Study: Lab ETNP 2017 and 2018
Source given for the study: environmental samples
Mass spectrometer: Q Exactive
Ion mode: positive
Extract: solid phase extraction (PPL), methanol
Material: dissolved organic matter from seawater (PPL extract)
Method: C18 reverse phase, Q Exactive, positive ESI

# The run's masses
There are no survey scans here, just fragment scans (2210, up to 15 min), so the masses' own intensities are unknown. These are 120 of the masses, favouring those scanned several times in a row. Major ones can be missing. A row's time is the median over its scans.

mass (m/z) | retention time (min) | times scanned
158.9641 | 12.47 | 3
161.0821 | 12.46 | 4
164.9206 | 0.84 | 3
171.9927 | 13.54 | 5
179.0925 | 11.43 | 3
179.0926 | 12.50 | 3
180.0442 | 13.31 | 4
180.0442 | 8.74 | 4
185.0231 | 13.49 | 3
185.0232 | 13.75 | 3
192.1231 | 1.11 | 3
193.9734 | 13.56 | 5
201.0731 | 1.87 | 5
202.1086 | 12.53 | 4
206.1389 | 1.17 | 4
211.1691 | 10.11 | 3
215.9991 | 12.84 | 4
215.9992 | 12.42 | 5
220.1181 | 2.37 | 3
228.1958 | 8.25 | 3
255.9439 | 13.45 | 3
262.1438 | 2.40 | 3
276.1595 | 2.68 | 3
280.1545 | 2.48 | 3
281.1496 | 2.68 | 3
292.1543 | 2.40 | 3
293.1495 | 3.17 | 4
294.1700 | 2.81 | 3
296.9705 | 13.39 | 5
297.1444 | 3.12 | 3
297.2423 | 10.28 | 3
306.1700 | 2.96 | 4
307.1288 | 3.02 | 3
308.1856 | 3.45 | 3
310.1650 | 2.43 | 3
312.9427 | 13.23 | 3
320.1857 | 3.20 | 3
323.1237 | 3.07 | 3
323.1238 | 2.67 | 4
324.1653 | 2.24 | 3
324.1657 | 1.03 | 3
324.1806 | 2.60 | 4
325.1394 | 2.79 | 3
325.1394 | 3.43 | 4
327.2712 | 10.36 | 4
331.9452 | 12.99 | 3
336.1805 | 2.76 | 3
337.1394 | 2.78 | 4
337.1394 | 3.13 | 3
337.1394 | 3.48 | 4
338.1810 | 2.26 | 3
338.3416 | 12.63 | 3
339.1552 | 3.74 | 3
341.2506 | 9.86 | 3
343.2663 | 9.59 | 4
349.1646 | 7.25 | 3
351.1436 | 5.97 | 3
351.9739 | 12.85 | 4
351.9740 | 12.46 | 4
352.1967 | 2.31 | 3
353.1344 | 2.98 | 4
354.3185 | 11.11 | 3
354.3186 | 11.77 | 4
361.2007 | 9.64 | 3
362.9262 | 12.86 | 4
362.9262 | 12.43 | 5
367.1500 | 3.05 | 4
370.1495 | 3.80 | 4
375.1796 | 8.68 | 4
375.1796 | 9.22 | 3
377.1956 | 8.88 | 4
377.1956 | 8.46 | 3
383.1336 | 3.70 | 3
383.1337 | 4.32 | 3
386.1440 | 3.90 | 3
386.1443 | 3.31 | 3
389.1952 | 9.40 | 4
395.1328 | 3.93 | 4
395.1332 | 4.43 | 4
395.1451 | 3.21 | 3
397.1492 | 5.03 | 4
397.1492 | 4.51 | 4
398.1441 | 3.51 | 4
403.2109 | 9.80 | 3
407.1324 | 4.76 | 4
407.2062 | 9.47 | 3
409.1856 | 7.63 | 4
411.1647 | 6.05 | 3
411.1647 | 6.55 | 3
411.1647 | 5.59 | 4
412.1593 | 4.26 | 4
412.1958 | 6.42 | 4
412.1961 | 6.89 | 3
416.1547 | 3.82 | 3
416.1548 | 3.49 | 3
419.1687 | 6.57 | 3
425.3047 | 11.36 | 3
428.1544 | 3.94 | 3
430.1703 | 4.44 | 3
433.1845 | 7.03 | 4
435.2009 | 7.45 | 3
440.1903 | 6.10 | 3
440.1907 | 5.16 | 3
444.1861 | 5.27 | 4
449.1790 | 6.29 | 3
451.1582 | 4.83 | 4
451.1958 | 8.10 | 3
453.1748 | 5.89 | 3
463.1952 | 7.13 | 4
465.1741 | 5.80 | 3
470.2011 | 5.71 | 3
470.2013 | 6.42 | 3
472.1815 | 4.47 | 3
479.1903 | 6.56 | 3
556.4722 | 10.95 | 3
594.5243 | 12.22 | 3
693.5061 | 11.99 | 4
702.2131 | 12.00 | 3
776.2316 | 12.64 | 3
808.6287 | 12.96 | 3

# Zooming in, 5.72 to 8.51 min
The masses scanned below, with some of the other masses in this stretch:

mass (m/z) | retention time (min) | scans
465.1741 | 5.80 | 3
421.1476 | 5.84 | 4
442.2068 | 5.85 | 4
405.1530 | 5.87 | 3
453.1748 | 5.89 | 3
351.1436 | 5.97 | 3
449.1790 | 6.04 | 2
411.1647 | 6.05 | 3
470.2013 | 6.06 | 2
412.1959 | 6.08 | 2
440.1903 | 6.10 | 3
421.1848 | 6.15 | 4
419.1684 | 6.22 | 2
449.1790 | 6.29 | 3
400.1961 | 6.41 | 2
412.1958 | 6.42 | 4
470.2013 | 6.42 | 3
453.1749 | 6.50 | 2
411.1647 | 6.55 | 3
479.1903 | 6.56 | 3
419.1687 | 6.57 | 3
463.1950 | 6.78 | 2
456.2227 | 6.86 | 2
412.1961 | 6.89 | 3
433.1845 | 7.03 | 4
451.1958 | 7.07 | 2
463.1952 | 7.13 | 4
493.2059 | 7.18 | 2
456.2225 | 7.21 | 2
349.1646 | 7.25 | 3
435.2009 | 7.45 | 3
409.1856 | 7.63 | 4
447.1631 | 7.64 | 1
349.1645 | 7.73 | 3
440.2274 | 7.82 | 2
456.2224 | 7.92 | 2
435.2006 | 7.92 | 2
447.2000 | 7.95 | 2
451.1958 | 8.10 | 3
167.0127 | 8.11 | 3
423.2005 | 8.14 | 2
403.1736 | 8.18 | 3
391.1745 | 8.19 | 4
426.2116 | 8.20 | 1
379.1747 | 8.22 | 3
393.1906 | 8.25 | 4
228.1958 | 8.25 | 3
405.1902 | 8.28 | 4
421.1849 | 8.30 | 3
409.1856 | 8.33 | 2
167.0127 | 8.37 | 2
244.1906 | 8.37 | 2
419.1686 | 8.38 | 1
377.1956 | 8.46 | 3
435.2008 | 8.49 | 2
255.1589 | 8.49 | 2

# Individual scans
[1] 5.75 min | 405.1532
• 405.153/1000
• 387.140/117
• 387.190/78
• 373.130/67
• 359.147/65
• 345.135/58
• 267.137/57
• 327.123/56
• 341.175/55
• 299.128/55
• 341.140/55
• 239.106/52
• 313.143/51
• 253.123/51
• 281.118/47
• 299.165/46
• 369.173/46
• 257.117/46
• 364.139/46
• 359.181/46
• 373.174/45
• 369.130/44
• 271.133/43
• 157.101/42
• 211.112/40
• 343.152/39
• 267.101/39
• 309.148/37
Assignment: Likely formula C19H26O8 ([M+Na]+, ion C19H26NaO8+).
Fragment ions: m/z 157.101 C12H13+; m/z 211.112 C15H15O+; m/z 239.106 C16H15O2+; m/z 253.123 C17H17O2+; m/z 257.117 C16H17O3+; m/z 267.101 C17H15O3+; m/z 267.137 C18H19O2+; m/z 271.133 C17H19O3+; m/z 281.118 C18H17O3+; m/z 299.128 C18H19O4+; m/z 313.143 C19H21O4+; m/z 327.123 C19H19O5+; m/z 343.152 C18H24NaO5+ (CH2O3 lost); m/z 359.147 C18H24NaO6+ (CH2O2 lost); m/z 405.153 C19H26NaO8+ (precursor)

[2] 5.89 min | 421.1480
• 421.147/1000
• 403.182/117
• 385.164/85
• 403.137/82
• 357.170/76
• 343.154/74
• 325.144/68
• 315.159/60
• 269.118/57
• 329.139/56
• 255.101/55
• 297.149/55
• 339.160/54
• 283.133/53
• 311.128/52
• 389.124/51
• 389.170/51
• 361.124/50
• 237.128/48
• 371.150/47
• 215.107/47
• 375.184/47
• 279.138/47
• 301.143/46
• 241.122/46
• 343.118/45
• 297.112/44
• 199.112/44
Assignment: Ion formula probably C21H25O9+. This scan alone may not settle the call.
Fragment ions: m/z 199.112 C14H15O+; m/z 215.107 C14H15O2+; m/z 237.128 C17H17O+; m/z 241.122 C16H17O2+; m/z 255.101 C16H15O3+; m/z 269.118 C17H17O3+; m/z 279.138 C19H19O2+; m/z 283.133 C18H19O3+; m/z 297.112 C18H17O4+; m/z 297.149 C19H21O3+; m/z 301.143 C18H21O4+; m/z 311.128 C19H19O4+; m/z 315.159 C19H23O4+; m/z 325.144 C20H21O4+ (CH4O5 lost); m/z 329.139 C19H21O5+ (C2H4O4 lost); m/z 343.118 C19H19O6+ (C2H6O3 lost); m/z 343.154 C20H23O5+ (CH2O4 lost); m/z 389.124 C20H21O8+ (CH4O lost); m/z 421.147 C21H25O9+ (precursor)

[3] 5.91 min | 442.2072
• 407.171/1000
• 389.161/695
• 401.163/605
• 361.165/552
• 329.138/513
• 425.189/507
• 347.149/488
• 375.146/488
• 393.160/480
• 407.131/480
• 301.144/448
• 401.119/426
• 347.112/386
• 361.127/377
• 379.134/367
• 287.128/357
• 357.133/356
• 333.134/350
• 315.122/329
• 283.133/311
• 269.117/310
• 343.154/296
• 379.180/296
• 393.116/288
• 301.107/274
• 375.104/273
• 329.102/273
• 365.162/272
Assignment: Likely formula C21H28O9 ([M+NH4]+, ion C21H32NO9+).

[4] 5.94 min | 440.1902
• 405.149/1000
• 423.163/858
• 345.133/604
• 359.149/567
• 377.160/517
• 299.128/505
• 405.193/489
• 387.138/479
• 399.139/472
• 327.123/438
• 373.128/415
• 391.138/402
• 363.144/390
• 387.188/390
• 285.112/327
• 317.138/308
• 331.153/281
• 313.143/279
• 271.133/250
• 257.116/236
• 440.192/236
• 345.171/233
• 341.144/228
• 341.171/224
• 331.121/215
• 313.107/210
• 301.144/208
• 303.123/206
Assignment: Ion formula C21H30NO9+; adduct and structure open.
Fragment ions: m/z 257.116 C16H17O3+; m/z 271.133 C17H19O3+; m/z 299.128 C18H19O4+; m/z 301.144 C18H21O4+; m/z 303.123 C17H19O5+; m/z 313.107 C18H17O5+; m/z 313.143 C19H21O4+; m/z 317.138 C18H21O5+; m/z 327.123 C19H19O5+; m/z 331.153 C19H23O5+; m/z 345.133 C19H21O6+; m/z 359.149 C20H23O6+; m/z 363.144 C19H23O7+ (C2H7NO2 lost); m/z 373.128 C20H21O7+; m/z 377.160 C20H25O7+ (CH5NO2 lost); m/z 387.188 C18H29NO8+•; m/z 391.138 C20H23O8+; m/z 440.192 C21H30NO9+ (precursor)

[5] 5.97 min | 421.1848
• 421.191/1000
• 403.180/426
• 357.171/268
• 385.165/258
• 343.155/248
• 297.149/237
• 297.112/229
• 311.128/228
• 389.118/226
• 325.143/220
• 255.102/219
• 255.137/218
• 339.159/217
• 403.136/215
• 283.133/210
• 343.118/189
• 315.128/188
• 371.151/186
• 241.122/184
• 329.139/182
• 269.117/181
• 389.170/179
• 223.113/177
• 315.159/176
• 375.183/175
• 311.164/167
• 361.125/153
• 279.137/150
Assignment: Likely formula C22H28O8 ([M+H]+, ion C22H29O8+).
Fragment ions: m/z 241.122 C16H17O2+; m/z 255.102 C16H15O3+; m/z 255.137 C17H19O2+; m/z 269.117 C17H17O3+; m/z 279.137 C19H19O2+; m/z 283.133 C18H19O3+; m/z 297.149 C19H21O3+; m/z 311.128 C19H19O4+; m/z 311.164 C20H23O3+; m/z 315.159 C19H23O4+; m/z 325.143 C20H21O4+; m/z 329.139 C19H21O5+ (C3H8O3 lost); m/z 339.159 C21H23O4+; m/z 343.118 C19H19O6+; m/z 343.155 C20H23O5+ (C2H6O3 lost); m/z 385.165 C22H25O6+ (2 H2O lost); m/z 421.191 C22H29O8+ (precursor)

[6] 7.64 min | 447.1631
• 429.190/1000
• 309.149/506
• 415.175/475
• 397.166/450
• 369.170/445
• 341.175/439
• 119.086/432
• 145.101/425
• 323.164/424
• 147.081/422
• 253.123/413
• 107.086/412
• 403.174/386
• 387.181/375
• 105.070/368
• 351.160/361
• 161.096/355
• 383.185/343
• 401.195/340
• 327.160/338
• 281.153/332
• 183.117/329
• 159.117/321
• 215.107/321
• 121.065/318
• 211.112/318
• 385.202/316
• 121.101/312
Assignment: Ion formula probably C21H28NaO9+. This ion alone may not settle the call.
Fragment ions: m/z 105.070 C8H9+; m/z 107.086 C8H11+; m/z 119.086 C9H11+; m/z 121.065 C8H9O+; m/z 121.101 C9H13+; m/z 145.101 C11H13+; m/z 147.081 C10H11O+; m/z 159.117 C12H15+; m/z 161.096 C11H13O+; m/z 183.117 C14H15+; m/z 211.112 C15H15O+; m/z 215.107 C14H15O2+; m/z 253.123 C17H17O2+; m/z 281.153 C19H21O2+; m/z 309.149 C20H21O3+; m/z 327.160 C20H23O4+; m/z 403.174 C20H28NaO7+ (CO2 lost)

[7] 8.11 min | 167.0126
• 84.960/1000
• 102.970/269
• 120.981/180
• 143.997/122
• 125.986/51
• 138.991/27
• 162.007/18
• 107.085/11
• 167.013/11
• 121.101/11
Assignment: Likely inorganic or metal-containing ion.

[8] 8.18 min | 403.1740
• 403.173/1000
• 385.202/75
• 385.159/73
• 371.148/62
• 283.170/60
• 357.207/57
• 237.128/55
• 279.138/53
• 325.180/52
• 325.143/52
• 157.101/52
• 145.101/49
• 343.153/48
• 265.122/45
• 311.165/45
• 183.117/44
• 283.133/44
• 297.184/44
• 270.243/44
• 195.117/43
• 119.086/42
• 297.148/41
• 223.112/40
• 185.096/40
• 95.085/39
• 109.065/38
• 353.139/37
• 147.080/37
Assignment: Ion formula probably C22H27O7+. This scan alone may not settle the call.
Fragment ions: m/z 95.085 C7H11+; m/z 109.065 C7H9O+; m/z 119.086 C9H11+; m/z 145.101 C11H13+; m/z 147.080 C10H11O+; m/z 157.101 C12H13+; m/z 183.117 C14H15+; m/z 185.096 C13H13O+; m/z 195.117 C15H15+; m/z 223.112 C16H15O+; m/z 237.128 C17H17O+; m/z 265.122 C18H17O2+; m/z 279.138 C19H19O2+; m/z 283.133 C18H19O3+; m/z 283.170 C19H23O2+; m/z 297.148 C19H21O3+; m/z 297.184 C20H25O2+; m/z 325.143 C20H21O4+ (C2H6O3 lost); m/z 325.180 C21H25O3+ (CH2O4 lost); m/z 343.153 C20H23O5+ (C2H4O2 lost); m/z 353.139 C21H21O5+; m/z 371.148 C21H23O6+ (CH4O lost); m/z 403.173 C22H27O7+ (precursor)

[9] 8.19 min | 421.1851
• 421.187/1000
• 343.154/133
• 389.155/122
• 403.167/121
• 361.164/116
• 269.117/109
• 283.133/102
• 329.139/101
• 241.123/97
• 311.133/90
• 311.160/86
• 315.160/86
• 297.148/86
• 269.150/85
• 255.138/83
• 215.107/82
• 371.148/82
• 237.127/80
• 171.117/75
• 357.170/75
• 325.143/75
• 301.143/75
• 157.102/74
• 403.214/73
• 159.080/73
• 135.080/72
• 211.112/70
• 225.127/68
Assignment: Likely formula C22H28O8 ([M+H]+, ion C22H29O8+).
Fragment ions: m/z 135.080 C9H11O+; m/z 157.102 C12H13+; m/z 159.080 C11H11O+; m/z 171.117 C13H15+; m/z 211.112 C15H15O+; m/z 215.107 C14H15O2+; m/z 225.127 C16H17O+; m/z 237.127 C17H17O+; m/z 241.123 C16H17O2+; m/z 255.138 C17H19O2+; m/z 269.117 C17H17O3+; m/z 283.133 C18H19O3+; m/z 297.148 C19H21O3+; m/z 301.143 C18H21O4+; m/z 315.160 C19H23O4+; m/z 325.143 C20H21O4+; m/z 329.139 C19H21O5+ (C3H8O3 lost); m/z 343.154 C20H23O5+ (C2H6O3 lost); m/z 357.170 C21H25O5+ (CH2O2 + H2O lost); m/z 361.164 C20H25O6+ (C2H4O2 lost); m/z 371.148 C21H23O6+; m/z 421.187 C22H29O8+ (precursor)

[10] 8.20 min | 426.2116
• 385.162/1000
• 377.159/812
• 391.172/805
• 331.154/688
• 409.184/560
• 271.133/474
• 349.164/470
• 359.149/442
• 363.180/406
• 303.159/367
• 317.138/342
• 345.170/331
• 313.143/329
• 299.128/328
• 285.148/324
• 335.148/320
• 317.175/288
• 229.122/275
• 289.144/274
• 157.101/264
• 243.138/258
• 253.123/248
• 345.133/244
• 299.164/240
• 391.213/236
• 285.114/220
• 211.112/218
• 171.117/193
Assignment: Likely formula C21H28O8 ([M+NH4]+, ion C21H32NO8+).
Fragment ions: m/z 157.101 C12H13+; m/z 171.117 C13H15+; m/z 211.112 C15H15O+; m/z 229.122 C15H17O2+; m/z 243.138 C16H19O2+; m/z 285.148 C18H21O3+; m/z 289.144 C17H21O4+; m/z 299.128 C18H19O4+; m/z 299.164 C19H23O3+; m/z 303.159 C18H23O4+; m/z 313.143 C19H21O4+; m/z 317.138 C18H21O5+; m/z 317.175 C19H25O4+; m/z 331.154 C19H23O5+; m/z 345.133 C19H21O6+; m/z 345.170 C20H25O5+; m/z 349.164 C19H25O6+ (C2H7NO2 lost); m/z 359.149 C20H23O6+; m/z 363.180 C20H27O6+ (CH5NO2 lost); m/z 377.159 C20H25O7+

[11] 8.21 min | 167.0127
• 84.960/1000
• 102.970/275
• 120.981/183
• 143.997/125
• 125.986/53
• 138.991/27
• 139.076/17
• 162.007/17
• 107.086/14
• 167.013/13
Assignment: Likely inorganic or metal-containing ion.

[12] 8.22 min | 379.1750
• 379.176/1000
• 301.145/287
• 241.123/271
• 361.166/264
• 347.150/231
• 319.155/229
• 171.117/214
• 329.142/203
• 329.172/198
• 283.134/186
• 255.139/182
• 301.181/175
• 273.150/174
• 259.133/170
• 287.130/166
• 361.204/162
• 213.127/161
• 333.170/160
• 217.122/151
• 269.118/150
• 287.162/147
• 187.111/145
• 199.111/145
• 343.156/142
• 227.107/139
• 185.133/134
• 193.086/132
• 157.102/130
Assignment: Likely formula C20H26O7 ([M+H]+, ion C20H27O7+).

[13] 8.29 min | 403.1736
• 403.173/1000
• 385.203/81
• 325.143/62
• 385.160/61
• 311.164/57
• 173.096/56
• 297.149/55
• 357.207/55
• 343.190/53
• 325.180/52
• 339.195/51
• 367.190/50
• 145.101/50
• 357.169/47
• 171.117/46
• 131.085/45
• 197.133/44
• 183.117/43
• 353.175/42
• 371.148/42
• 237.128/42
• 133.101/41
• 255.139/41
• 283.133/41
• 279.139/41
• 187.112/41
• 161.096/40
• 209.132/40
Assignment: Reads as calcium adduct ion (CaC16H31N2O7+).

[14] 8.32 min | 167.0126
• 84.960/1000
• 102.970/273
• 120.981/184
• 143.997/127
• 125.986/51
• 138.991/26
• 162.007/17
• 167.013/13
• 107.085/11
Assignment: Likely inorganic or metal-containing ion.

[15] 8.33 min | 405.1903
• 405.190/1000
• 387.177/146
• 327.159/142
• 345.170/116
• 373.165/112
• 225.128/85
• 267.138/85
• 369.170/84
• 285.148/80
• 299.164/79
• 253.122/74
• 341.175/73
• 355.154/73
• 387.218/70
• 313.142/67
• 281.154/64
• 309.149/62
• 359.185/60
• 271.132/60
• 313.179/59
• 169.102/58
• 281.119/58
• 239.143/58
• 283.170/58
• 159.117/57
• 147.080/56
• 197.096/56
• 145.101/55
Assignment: Likely formula C22H28O7 ([M+H]+, ion C22H29O7+).
Fragment ions: m/z 145.101 C11H13+; m/z 147.080 C10H11O+; m/z 159.117 C12H15+; m/z 169.102 C13H13+; m/z 197.096 C14H13O+; m/z 225.128 C16H17O+; m/z 239.143 C17H19O+; m/z 253.122 C17H17O2+; m/z 267.138 C18H19O2+; m/z 271.132 C17H19O3+; m/z 281.154 C19H21O2+; m/z 285.148 C18H21O3+; m/z 299.164 C19H23O3+; m/z 309.149 C20H21O3+; m/z 313.142 C19H21O4+ (C3H8O3 lost); m/z 313.179 C20H25O3+ (C2H4O4 lost); m/z 327.159 C20H23O4+ (C2H6O3 lost); m/z 341.175 C21H25O4+ (CH2O2 + H2O lost); m/z 345.170 C20H25O5+ (C2H4O2 lost); m/z 355.154 C21H23O5+; m/z 359.185 C21H27O5+ (CH2O2 lost); m/z 369.170 C22H25O5+ (2 H2O lost); m/z 373.165 C21H25O6+ (CH4O lost); m/z 405.190 C22H29O7+ (precursor)

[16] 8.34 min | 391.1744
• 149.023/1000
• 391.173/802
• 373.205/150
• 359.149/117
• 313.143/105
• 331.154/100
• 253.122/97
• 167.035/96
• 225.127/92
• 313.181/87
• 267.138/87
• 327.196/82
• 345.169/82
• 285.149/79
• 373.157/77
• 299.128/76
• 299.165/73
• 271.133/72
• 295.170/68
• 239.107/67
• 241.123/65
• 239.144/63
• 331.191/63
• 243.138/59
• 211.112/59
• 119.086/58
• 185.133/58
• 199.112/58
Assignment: Likely formula C21H26O7 ([M+H]+, ion C21H27O7+).
Fragment ions: m/z 119.086 C9H11+; m/z 149.023 C8H5O3+; m/z 167.035 C8H7O4+; m/z 185.133 C14H17+; m/z 199.112 C14H15O+; m/z 211.112 C15H15O+; m/z 225.127 C16H17O+; m/z 239.107 C16H15O2+; m/z 239.144 C17H19O+; m/z 241.123 C16H17O2+; m/z 243.138 C16H19O2+; m/z 253.122 C17H17O2+; m/z 267.138 C18H19O2+; m/z 271.133 C17H19O3+; m/z 285.149 C18H21O3+; m/z 295.170 C20H23O2+ (CH4O5 lost); m/z 299.128 C18H19O4+ (C3H8O3 lost); m/z 299.165 C19H23O3+ (C2H4O4 lost); m/z 313.143 C19H21O4+ (C2H6O3 lost); m/z 313.181 C20H25O3+ (CH2O4 lost); m/z 331.154 C19H23O5+ (C2H4O2 lost); m/z 345.169 C20H25O5+ (CH2O2 lost); m/z 359.149 C20H23O6+ (CH4O lost); m/z 391.173 C21H27O7+ (precursor)

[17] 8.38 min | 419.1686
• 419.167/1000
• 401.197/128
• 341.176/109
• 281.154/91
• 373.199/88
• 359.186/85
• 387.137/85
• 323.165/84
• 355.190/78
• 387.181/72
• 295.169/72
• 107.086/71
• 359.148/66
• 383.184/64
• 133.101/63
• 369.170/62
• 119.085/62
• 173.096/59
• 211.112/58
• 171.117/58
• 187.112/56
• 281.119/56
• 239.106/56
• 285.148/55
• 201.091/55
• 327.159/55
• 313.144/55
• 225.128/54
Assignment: Likely metal adduct ion.

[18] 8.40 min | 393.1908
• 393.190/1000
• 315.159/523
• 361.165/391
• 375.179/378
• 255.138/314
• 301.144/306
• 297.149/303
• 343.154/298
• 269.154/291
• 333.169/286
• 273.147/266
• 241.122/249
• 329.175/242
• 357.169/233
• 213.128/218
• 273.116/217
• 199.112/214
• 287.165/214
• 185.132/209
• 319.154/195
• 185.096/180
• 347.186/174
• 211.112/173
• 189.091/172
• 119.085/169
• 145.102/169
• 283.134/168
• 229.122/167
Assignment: Likely formula C21H28O7 ([M+H]+, ion C21H29O7+).
Fragment ions: m/z 119.085 C9H11+; m/z 145.102 C11H13+; m/z 185.096 C13H13O+; m/z 185.132 C14H17+; m/z 189.091 C12H13O2+; m/z 199.112 C14H15O+; m/z 211.112 C15H15O+; m/z 213.128 C15H17O+; m/z 229.122 C15H17O2+; m/z 241.122 C16H17O2+; m/z 255.138 C17H19O2+; m/z 269.154 C18H21O2+; m/z 283.134 C18H19O3+; m/z 287.165 C18H23O3+; m/z 297.149 C19H21O3+; m/z 301.144 C18H21O4+ (C3H8O3 lost); m/z 315.159 C19H23O4+ (C2H6O3 lost); m/z 319.154 C18H23O5+ (C3H6O2 lost); m/z 329.175 C20H25O4+ (CH2O2 + H2O lost); m/z 333.169 C19H25O5+ (C2H4O2 lost); m/z 343.154 C20H23O5+; m/z 347.186 C20H27O5+ (CH2O2 lost); m/z 357.169 C21H25O5+ (2 H2O lost); m/z 361.165 C20H25O6+ (CH4O lost); m/z 393.190 C21H29O7+ (precursor)

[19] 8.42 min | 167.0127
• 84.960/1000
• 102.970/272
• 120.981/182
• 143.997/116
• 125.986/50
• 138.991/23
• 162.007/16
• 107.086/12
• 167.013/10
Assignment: Likely inorganic or metal-containing ion.

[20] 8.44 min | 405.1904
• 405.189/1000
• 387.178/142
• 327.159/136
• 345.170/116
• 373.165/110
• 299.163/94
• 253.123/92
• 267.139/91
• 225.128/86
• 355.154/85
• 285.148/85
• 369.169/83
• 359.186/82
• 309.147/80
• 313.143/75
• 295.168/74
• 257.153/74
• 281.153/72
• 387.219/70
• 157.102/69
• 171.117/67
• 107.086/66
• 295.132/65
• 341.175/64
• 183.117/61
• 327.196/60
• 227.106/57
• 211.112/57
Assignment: Likely formula C22H28O7 ([M+H]+, ion C22H29O7+).
Fragment ions: m/z 107.086 C8H11+; m/z 157.102 C12H13+; m/z 171.117 C13H15+; m/z 183.117 C14H15+; m/z 211.112 C15H15O+; m/z 225.128 C16H17O+; m/z 227.106 C15H15O2+; m/z 253.123 C17H17O2+; m/z 257.153 C17H21O2+; m/z 267.139 C18H19O2+; m/z 281.153 C19H21O2+; m/z 285.148 C18H21O3+; m/z 295.132 C19H19O3+; m/z 295.168 C20H23O2+; m/z 299.163 C19H23O3+; m/z 313.143 C19H21O4+ (C3H8O3 lost); m/z 327.159 C20H23O4+ (C2H6O3 lost); m/z 327.196 C21H27O3+ (CH2O4 lost); m/z 341.175 C21H25O4+ (CH2O2 + H2O lost); m/z 345.170 C20H25O5+ (C2H4O2 lost); m/z 355.154 C21H23O5+; m/z 359.186 C21H27O5+ (CH2O2 lost); m/z 369.169 C22H25O5+ (2 H2O lost); m/z 373.165 C21H25O6+ (CH4O lost); m/z 405.189 C22H29O7+ (precursor)

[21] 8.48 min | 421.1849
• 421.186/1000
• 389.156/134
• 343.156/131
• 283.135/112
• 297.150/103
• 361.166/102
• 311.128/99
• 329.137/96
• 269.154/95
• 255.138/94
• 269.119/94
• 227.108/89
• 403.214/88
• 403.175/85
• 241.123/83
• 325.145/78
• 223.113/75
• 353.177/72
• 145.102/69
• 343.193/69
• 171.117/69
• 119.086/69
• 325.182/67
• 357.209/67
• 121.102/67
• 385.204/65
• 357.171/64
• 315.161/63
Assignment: Likely formula C22H28O8 ([M+H]+, ion C22H29O8+).

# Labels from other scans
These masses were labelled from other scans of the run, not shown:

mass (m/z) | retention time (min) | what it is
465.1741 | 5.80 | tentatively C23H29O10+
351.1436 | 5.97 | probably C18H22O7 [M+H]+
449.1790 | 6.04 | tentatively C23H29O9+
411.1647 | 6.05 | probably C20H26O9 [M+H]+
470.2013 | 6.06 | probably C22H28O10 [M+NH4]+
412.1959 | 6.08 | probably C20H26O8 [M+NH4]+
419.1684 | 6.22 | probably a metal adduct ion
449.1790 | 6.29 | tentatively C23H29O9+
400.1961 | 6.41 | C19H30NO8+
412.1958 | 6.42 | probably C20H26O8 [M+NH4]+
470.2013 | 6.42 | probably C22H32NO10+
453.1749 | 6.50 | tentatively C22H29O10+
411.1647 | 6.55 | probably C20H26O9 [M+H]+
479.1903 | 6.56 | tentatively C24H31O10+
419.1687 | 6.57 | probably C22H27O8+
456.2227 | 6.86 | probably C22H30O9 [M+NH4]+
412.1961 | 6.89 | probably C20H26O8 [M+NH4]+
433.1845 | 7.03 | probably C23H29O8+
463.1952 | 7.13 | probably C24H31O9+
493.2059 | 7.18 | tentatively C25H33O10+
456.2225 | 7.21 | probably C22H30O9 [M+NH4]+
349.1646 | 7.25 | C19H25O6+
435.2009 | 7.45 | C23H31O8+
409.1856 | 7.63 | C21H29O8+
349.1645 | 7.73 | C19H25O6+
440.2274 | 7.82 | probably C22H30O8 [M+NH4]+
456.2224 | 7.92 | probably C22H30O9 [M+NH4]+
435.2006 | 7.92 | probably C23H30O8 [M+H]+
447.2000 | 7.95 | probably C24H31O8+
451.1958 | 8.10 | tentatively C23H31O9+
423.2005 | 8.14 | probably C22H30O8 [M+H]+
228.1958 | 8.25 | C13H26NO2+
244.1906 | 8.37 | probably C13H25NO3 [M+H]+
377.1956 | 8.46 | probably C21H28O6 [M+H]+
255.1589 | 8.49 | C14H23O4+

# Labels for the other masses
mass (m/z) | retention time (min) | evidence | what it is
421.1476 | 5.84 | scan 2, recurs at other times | tentatively C21H25O9+ (perhaps background, or a peak's tail)
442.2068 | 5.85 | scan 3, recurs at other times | probably C21H28O9 [M+NH4]+ (perhaps background, or a peak's tail)
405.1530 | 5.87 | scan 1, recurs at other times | probably C19H26O8 [M+Na]+ (perhaps background, or a peak's tail)
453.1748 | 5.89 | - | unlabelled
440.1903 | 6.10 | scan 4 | C21H30NO9+
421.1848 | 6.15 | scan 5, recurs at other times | probably C22H28O8 [M+H]+ (perhaps background, or a peak's tail)
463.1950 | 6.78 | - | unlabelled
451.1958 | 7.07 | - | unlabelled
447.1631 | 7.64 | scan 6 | tentatively C21H28NaO9+
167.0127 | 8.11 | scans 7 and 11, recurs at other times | probably an inorganic or metal-containing ion (perhaps background, or a peak's tail)
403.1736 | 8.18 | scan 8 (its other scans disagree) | tentatively C22H27O7+
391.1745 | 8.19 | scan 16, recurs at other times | probably C21H26O7 [M+H]+ (perhaps background, or a peak's tail)
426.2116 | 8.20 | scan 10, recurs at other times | probably C21H28O8 [M+NH4]+ (perhaps background, or a peak's tail)
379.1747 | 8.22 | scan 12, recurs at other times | probably C20H26O7 [M+H]+ (perhaps background, or a peak's tail)
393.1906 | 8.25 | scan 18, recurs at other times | probably C21H28O7 [M+H]+ (perhaps background, or a peak's tail)
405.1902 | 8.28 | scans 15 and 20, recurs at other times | probably C22H28O7 [M+H]+ (perhaps background, or a peak's tail)
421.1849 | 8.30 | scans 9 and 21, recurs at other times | probably C22H28O8 [M+H]+ (perhaps background, or a peak's tail)
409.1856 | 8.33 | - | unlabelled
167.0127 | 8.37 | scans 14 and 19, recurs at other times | probably an inorganic or metal-containing ion (perhaps background, or a peak's tail)
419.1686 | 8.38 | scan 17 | probably a metal adduct ion
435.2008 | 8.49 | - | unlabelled